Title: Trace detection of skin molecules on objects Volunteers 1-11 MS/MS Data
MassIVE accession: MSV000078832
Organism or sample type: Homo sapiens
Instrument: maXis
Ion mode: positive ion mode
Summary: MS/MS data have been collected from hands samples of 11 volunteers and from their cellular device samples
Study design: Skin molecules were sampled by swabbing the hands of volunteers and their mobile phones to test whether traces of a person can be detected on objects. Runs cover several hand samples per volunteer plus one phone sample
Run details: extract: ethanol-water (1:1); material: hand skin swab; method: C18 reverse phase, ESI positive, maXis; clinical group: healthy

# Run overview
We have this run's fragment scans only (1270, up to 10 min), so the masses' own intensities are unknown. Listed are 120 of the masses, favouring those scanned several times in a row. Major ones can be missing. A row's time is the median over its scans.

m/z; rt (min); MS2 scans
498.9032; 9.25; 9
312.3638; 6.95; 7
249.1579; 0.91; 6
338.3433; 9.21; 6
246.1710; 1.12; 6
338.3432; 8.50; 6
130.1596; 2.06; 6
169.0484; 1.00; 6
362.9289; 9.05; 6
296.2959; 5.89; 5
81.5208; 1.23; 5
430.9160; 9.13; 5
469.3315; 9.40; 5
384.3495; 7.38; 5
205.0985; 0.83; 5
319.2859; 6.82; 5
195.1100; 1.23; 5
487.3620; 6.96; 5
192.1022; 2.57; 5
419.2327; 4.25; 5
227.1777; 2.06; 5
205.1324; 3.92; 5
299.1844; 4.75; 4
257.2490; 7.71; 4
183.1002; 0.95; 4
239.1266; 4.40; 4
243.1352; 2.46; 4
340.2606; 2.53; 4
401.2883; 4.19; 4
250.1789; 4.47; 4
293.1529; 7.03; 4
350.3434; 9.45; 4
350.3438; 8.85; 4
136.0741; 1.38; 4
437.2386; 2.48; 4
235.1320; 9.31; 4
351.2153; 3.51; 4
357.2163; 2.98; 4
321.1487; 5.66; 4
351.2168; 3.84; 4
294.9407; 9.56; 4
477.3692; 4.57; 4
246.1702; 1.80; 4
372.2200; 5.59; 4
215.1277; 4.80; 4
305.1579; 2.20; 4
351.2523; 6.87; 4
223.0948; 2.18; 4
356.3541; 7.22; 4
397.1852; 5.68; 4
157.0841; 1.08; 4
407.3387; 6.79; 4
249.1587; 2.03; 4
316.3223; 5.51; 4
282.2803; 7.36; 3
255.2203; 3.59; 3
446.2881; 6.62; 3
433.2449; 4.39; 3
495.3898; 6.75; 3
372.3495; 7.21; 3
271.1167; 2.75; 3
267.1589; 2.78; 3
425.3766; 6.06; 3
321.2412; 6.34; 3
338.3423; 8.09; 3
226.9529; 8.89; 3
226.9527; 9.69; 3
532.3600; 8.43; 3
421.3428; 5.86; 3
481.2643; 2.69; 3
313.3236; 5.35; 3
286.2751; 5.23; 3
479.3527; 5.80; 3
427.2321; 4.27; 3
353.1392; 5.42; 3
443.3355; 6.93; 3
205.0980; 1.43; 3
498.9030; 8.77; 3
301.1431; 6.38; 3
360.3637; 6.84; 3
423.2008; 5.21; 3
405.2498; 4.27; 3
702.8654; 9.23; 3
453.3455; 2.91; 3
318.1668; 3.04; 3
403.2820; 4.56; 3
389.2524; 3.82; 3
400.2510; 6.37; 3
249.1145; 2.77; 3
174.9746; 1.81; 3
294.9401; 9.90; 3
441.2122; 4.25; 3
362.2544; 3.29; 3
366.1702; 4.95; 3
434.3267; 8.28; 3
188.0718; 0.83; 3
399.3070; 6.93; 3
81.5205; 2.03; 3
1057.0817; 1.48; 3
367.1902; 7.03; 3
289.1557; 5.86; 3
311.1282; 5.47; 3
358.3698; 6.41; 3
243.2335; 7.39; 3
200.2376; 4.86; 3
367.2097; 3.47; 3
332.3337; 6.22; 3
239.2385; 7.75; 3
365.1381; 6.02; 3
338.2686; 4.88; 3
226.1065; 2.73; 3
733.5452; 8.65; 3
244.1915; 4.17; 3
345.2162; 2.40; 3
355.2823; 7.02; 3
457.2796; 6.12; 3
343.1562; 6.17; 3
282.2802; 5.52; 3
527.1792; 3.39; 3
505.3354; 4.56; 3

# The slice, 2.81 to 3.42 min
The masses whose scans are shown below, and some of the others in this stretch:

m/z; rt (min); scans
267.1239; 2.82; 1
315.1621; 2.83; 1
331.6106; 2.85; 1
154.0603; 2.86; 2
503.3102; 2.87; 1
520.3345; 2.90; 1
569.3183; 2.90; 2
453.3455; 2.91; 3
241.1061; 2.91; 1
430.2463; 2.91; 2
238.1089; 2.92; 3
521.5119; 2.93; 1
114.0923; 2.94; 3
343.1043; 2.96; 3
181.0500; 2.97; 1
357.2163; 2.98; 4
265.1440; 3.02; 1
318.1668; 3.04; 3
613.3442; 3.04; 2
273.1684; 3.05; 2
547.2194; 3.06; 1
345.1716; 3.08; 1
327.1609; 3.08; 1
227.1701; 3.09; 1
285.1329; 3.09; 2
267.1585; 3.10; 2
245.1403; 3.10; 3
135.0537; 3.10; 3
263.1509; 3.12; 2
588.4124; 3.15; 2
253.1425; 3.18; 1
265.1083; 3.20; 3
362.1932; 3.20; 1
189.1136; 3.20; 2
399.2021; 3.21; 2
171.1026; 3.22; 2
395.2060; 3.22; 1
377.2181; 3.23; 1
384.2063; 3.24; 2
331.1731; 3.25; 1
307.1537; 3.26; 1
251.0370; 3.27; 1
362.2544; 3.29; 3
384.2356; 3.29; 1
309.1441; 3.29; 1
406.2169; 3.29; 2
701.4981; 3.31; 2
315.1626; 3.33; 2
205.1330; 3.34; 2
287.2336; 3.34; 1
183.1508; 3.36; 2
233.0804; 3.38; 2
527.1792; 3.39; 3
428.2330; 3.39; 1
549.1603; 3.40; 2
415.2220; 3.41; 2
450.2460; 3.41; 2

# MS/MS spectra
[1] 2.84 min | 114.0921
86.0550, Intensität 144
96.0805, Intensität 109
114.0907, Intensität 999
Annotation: Best ion formula, uncertain: C6H12NO+. This scan alone may not settle the call.

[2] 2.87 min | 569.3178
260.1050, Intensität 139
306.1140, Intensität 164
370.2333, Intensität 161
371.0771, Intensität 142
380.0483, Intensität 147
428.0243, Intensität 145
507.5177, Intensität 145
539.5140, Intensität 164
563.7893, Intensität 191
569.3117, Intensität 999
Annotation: Best ion formula, uncertain: C24H50NaO13+. Another ion of the same compound would help confirm this. Some main peaks are unassigned, so the spectrum may be mixed.

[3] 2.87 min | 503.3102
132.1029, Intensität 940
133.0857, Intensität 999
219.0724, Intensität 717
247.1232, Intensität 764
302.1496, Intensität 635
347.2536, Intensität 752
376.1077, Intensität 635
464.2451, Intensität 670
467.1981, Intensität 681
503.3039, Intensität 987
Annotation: Best ion formula, uncertain: C22H47O12+. This scan alone may not settle the call. Some main peaks are unassigned, so the spectrum may be mixed.

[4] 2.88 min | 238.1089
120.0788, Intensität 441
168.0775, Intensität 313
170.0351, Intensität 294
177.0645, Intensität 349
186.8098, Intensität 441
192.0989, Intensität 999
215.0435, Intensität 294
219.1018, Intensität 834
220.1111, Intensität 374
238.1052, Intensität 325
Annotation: Best ion formula, uncertain: C12H16NO4+. Some main peaks are unassigned, so the spectrum may be mixed.

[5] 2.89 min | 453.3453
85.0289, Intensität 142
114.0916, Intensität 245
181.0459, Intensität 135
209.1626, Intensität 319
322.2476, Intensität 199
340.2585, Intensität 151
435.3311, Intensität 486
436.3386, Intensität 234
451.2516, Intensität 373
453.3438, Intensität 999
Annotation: Precursor loses H2O to 435.3311. Small ions: 85.0289 C4H5O2+.

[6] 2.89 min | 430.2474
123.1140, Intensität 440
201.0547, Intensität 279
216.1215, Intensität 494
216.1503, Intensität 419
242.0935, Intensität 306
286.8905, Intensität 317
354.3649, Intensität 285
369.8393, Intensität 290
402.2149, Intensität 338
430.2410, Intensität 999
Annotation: Best ion formula, uncertain: C21H36NO8+. This scan alone may not settle the call.

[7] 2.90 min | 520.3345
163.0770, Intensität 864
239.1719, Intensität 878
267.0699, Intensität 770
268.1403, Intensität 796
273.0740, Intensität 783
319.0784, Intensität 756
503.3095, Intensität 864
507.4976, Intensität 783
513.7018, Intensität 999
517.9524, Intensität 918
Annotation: Best ion formula, uncertain: C22H50NO12+. This scan alone may not settle the call. Some main peaks are unassigned, so the spectrum may be mixed.

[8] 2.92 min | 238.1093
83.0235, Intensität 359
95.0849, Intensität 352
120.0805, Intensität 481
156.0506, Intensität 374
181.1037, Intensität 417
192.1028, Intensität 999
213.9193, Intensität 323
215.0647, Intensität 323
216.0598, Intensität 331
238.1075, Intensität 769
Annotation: Best ion formula, uncertain: C12H16NO4+. Some main peaks are unassigned, so the spectrum may be mixed.

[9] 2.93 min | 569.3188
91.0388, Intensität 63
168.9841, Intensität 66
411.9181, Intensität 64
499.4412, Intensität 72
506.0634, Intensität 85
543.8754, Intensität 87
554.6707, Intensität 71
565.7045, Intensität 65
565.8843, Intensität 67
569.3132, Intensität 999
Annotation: Best ion formula, uncertain: C24H50NaO13+. Another ion of the same compound would help confirm this.

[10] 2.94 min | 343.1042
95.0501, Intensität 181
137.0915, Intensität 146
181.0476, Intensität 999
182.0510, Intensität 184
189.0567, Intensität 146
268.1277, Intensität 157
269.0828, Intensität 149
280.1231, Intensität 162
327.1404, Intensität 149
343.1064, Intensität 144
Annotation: Best ion formula, uncertain: C15H19O9+. This scan alone may not settle the call. Some main peaks are unassigned, so the spectrum may be mixed.

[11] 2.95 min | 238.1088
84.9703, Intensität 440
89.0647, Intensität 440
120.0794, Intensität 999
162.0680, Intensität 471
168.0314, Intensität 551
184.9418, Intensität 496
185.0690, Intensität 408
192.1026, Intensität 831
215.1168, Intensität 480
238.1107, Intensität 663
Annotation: Unassigned.

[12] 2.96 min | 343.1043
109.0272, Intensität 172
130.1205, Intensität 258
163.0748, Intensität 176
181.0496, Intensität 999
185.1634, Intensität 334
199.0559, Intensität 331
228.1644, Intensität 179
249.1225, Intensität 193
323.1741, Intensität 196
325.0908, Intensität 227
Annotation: Best ion formula, uncertain: C15H19O9+. This scan alone may not settle the call. Some main peaks are unassigned, so the spectrum may be mixed.

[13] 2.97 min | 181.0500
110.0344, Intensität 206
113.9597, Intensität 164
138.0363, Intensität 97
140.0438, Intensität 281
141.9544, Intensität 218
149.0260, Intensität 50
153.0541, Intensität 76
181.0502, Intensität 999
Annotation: Best ion formula, uncertain: C9H9O4+. May be an in-source fragment.

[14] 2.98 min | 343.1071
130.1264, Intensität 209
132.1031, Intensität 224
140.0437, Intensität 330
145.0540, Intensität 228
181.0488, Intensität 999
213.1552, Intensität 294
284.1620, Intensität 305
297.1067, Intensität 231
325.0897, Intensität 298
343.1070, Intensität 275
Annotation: Best ion formula, uncertain: C15H19O9+. This scan alone may not settle the call. Some main peaks are unassigned, so the spectrum may be mixed.

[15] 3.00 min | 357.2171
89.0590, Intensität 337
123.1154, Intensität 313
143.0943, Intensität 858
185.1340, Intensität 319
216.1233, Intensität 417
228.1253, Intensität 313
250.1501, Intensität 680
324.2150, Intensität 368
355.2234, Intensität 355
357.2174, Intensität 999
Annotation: Small ions: 89.0590 C4H9O2+.

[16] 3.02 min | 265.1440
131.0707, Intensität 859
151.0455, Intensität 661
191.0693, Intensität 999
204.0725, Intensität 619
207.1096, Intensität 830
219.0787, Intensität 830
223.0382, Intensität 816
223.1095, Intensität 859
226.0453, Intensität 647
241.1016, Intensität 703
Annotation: Small ions: 131.0707 C6H11O3+.

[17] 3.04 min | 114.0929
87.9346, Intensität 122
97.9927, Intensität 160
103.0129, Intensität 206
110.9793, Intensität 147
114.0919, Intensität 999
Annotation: Best ion formula, uncertain: C6H12NO+. This scan alone may not settle the call.

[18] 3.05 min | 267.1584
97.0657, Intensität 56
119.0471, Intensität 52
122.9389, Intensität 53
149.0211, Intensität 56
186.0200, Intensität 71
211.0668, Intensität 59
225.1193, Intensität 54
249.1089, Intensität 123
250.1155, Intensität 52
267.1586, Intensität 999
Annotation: Best ion formula, uncertain: C13H24NaO4+. This scan alone may not settle the call.

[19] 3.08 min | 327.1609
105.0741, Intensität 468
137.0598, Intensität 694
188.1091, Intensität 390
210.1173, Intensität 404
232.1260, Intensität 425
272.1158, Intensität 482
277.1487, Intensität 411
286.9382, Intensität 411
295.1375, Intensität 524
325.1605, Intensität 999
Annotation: Best ion formula, uncertain: C20H23O4+. Another ion of the same compound would help confirm this. Some main peaks are unassigned, so the spectrum may be mixed.

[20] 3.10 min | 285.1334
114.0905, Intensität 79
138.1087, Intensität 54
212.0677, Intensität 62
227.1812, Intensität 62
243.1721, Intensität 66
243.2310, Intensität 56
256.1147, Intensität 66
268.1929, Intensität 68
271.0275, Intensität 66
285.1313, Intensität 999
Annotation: Best ion formula, uncertain: C12H22NaO6+. Another ion of the same compound would help confirm this.

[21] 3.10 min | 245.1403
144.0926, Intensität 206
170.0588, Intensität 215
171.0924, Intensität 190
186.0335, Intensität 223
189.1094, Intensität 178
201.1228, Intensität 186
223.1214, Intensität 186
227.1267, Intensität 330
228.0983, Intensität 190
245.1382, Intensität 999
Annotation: Composition C12H21O5+; not identified further. This scan alone may not settle the call.

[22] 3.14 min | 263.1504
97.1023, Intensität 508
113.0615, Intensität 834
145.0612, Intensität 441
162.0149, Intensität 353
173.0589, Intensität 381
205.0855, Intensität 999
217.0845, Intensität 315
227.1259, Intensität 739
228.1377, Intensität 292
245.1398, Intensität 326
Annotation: Best ion formula, uncertain: C12H23O6+. Some main peaks are unassigned, so the spectrum may be mixed.

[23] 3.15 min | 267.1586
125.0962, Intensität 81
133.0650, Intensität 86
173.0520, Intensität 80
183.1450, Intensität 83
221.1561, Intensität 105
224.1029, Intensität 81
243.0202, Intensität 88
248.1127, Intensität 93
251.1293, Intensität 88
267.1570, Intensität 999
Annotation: Best ion formula, uncertain: C13H24NaO4+. This scan alone may not settle the call.

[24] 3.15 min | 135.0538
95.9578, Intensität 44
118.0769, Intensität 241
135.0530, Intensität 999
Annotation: Best ion formula, uncertain: C5H8N2NaO+. Another ion of the same compound would help confirm this.

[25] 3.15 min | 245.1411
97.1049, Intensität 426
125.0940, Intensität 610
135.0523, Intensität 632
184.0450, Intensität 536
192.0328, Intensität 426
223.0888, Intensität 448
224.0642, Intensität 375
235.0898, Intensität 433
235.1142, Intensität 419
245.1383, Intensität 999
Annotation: Composition C12H21O5+; not identified further. This scan alone may not settle the call. Some main peaks are unassigned, so the spectrum may be mixed.

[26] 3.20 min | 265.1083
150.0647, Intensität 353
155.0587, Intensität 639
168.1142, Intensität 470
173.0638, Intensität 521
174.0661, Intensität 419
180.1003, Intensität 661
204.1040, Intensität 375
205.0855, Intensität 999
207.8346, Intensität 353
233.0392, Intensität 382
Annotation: Best ion formula, uncertain: C14H17O5+. This scan alone may not settle the call. Some main peaks are unassigned, so the spectrum may be mixed.

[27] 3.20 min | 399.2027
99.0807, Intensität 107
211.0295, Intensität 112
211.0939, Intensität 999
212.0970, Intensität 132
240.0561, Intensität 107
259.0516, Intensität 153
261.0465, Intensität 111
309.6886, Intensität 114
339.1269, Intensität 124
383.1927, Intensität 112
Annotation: Best ion formula, uncertain: C18H32NaO8+.
Assigned peaks:
  99.0807 C6H11O+
  211.0939 C9H16NaO4+

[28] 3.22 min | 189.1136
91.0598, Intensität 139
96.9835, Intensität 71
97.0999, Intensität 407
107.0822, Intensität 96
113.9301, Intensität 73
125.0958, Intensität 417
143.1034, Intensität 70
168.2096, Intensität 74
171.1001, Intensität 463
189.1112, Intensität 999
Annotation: Composition C9H17O4+; not identified further.

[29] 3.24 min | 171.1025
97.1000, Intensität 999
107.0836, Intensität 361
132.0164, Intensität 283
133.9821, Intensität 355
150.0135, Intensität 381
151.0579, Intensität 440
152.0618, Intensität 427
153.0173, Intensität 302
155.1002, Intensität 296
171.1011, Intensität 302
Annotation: Best ion formula, uncertain: C9H15O3+. This scan alone may not settle the call. Some main peaks are unassigned, so the spectrum may be mixed.

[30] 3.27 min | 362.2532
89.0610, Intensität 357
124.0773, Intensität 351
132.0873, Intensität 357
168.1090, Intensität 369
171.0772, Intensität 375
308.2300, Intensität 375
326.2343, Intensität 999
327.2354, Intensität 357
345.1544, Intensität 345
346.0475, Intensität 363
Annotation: Unknown.

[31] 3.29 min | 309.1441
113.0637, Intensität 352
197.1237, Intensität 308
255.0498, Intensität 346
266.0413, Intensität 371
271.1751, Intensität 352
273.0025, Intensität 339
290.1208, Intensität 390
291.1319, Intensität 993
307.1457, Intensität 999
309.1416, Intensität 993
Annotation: Precursor loses H2O to 291.1319.

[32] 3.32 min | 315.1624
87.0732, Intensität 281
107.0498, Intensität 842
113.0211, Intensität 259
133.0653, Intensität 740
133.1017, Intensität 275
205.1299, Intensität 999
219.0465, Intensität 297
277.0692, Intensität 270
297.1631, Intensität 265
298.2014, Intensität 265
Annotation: Likely formula C19H22O4 ([M+H]+, ion C19H23O4+). Some main peaks are unassigned, so the spectrum may be mixed.

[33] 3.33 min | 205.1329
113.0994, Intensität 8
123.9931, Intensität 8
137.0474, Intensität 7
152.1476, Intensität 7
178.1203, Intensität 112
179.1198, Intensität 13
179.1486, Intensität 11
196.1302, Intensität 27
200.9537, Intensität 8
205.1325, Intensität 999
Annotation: Likely formula C10H18N2O ([M+Na]+, ion C10H18N2NaO+). Another ion of the same compound would help confirm this.
Assigned peaks:
  178.1203 C9H17NNaO+
  205.1325 precursor

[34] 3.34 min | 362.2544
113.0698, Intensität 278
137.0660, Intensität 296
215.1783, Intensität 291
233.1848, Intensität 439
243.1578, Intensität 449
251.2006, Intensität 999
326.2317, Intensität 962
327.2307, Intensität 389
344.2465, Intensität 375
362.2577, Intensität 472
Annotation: Tentative formulas, best first: C18H36NO6+, score 0.38. Precursor loses 2 H2O to 326.2317.

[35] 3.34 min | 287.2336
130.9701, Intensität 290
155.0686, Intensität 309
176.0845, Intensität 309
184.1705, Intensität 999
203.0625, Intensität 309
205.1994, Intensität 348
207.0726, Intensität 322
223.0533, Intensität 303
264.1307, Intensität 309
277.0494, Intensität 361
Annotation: Best ion formula, uncertain: C15H31N2O3+. This scan alone may not settle the call. Some main peaks are unassigned, so the spectrum may be mixed.

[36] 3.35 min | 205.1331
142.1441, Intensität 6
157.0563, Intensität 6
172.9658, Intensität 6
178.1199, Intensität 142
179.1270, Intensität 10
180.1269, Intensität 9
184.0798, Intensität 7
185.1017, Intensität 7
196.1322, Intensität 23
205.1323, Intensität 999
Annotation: Likely formula C10H18N2O ([M+Na]+, ion C10H18N2NaO+). Another ion of the same compound would help confirm this.
Assigned peaks:
  178.1199 C9H17NNaO+
  205.1323 precursor

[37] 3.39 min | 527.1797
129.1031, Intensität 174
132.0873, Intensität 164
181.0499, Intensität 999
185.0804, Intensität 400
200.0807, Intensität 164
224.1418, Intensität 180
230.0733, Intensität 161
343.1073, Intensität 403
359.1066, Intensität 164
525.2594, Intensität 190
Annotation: Small ions: 129.1031 C6H13N2O+.

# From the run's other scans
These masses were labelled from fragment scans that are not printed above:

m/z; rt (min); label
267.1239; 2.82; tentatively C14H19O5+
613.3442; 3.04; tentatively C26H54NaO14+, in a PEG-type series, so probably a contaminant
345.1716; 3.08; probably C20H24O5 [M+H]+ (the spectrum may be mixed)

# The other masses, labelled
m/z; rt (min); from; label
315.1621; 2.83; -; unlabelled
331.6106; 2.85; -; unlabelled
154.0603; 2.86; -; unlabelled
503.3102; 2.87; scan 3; tentatively C22H47O12+ (the spectrum may be mixed)
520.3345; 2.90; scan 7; tentatively C22H50NO12+ (the spectrum may be mixed)
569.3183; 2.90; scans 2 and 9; tentatively C24H50NaO13+ (the spectrum may be mixed), in a PEG-type series, so probably a contaminant
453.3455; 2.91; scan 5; unlabelled
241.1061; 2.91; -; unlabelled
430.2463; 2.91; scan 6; tentatively C21H36NO8+
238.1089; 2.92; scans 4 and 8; tentatively C12H16NO4+ (the spectrum may be mixed)
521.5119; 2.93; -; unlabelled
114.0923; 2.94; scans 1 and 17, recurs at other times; tentatively C6H12NO+ (perhaps background, or a peak's tail)
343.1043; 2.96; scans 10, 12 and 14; tentatively C15H19O9+ (the spectrum may be mixed)
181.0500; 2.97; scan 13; tentatively C9H9O4+
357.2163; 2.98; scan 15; unlabelled
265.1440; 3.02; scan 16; unlabelled
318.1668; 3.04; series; probably an ethoxylated polymer, one of a series with steps of C2H4O
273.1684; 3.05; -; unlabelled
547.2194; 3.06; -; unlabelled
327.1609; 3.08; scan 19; tentatively C20H23O4+ (the spectrum may be mixed)
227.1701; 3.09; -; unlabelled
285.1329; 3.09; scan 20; tentatively C12H22NaO6+
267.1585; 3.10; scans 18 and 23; tentatively C13H24NaO4+
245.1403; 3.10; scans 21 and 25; probably C12H21O5+
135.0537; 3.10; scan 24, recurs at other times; tentatively C5H8N2NaO+ (perhaps background, or a peak's tail)
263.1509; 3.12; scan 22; tentatively C12H23O6+ (the spectrum may be mixed)
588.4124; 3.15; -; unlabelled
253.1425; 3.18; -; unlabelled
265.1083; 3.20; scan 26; tentatively C14H17O5+ (the spectrum may be mixed)
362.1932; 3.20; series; probably an ethoxylated polymer, one of a series with steps of C2H4O
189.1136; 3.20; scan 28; probably C9H17O4+
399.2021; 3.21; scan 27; tentatively C18H32NaO8+
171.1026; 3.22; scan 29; tentatively C9H15O3+ (the spectrum may be mixed)
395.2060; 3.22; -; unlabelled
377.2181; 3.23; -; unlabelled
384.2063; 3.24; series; probably an ethoxylated polymer, one of a series with steps of C2H4O
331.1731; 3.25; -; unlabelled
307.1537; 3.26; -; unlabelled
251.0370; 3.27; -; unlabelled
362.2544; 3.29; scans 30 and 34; unlabelled
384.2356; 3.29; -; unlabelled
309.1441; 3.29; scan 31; unlabelled
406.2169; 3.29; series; probably an ethoxylated polymer, one of a series with steps of C2H4O
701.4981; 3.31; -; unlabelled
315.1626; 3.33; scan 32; probably C19H22O4 [M+H]+ (the spectrum may be mixed)
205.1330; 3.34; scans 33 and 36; probably C10H18N2O [M+Na]+
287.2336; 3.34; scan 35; tentatively C15H31N2O3+ (the spectrum may be mixed)
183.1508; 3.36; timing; probably [M+H]+ of the molecule that gives 205.1330 (C10H18N2O)
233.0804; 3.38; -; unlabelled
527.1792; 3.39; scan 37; unlabelled
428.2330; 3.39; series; probably an ethoxylated polymer, one of a series with steps of C2H4O
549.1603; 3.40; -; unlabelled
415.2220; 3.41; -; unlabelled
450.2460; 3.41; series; probably an ethoxylated polymer, one of a series with steps of C2H4O

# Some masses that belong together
- At 3.34 min, 2 masses probably come from one molecule, C10H18N2O: 205.1330 [M+Na]+ and 183.1508 [M+H]+.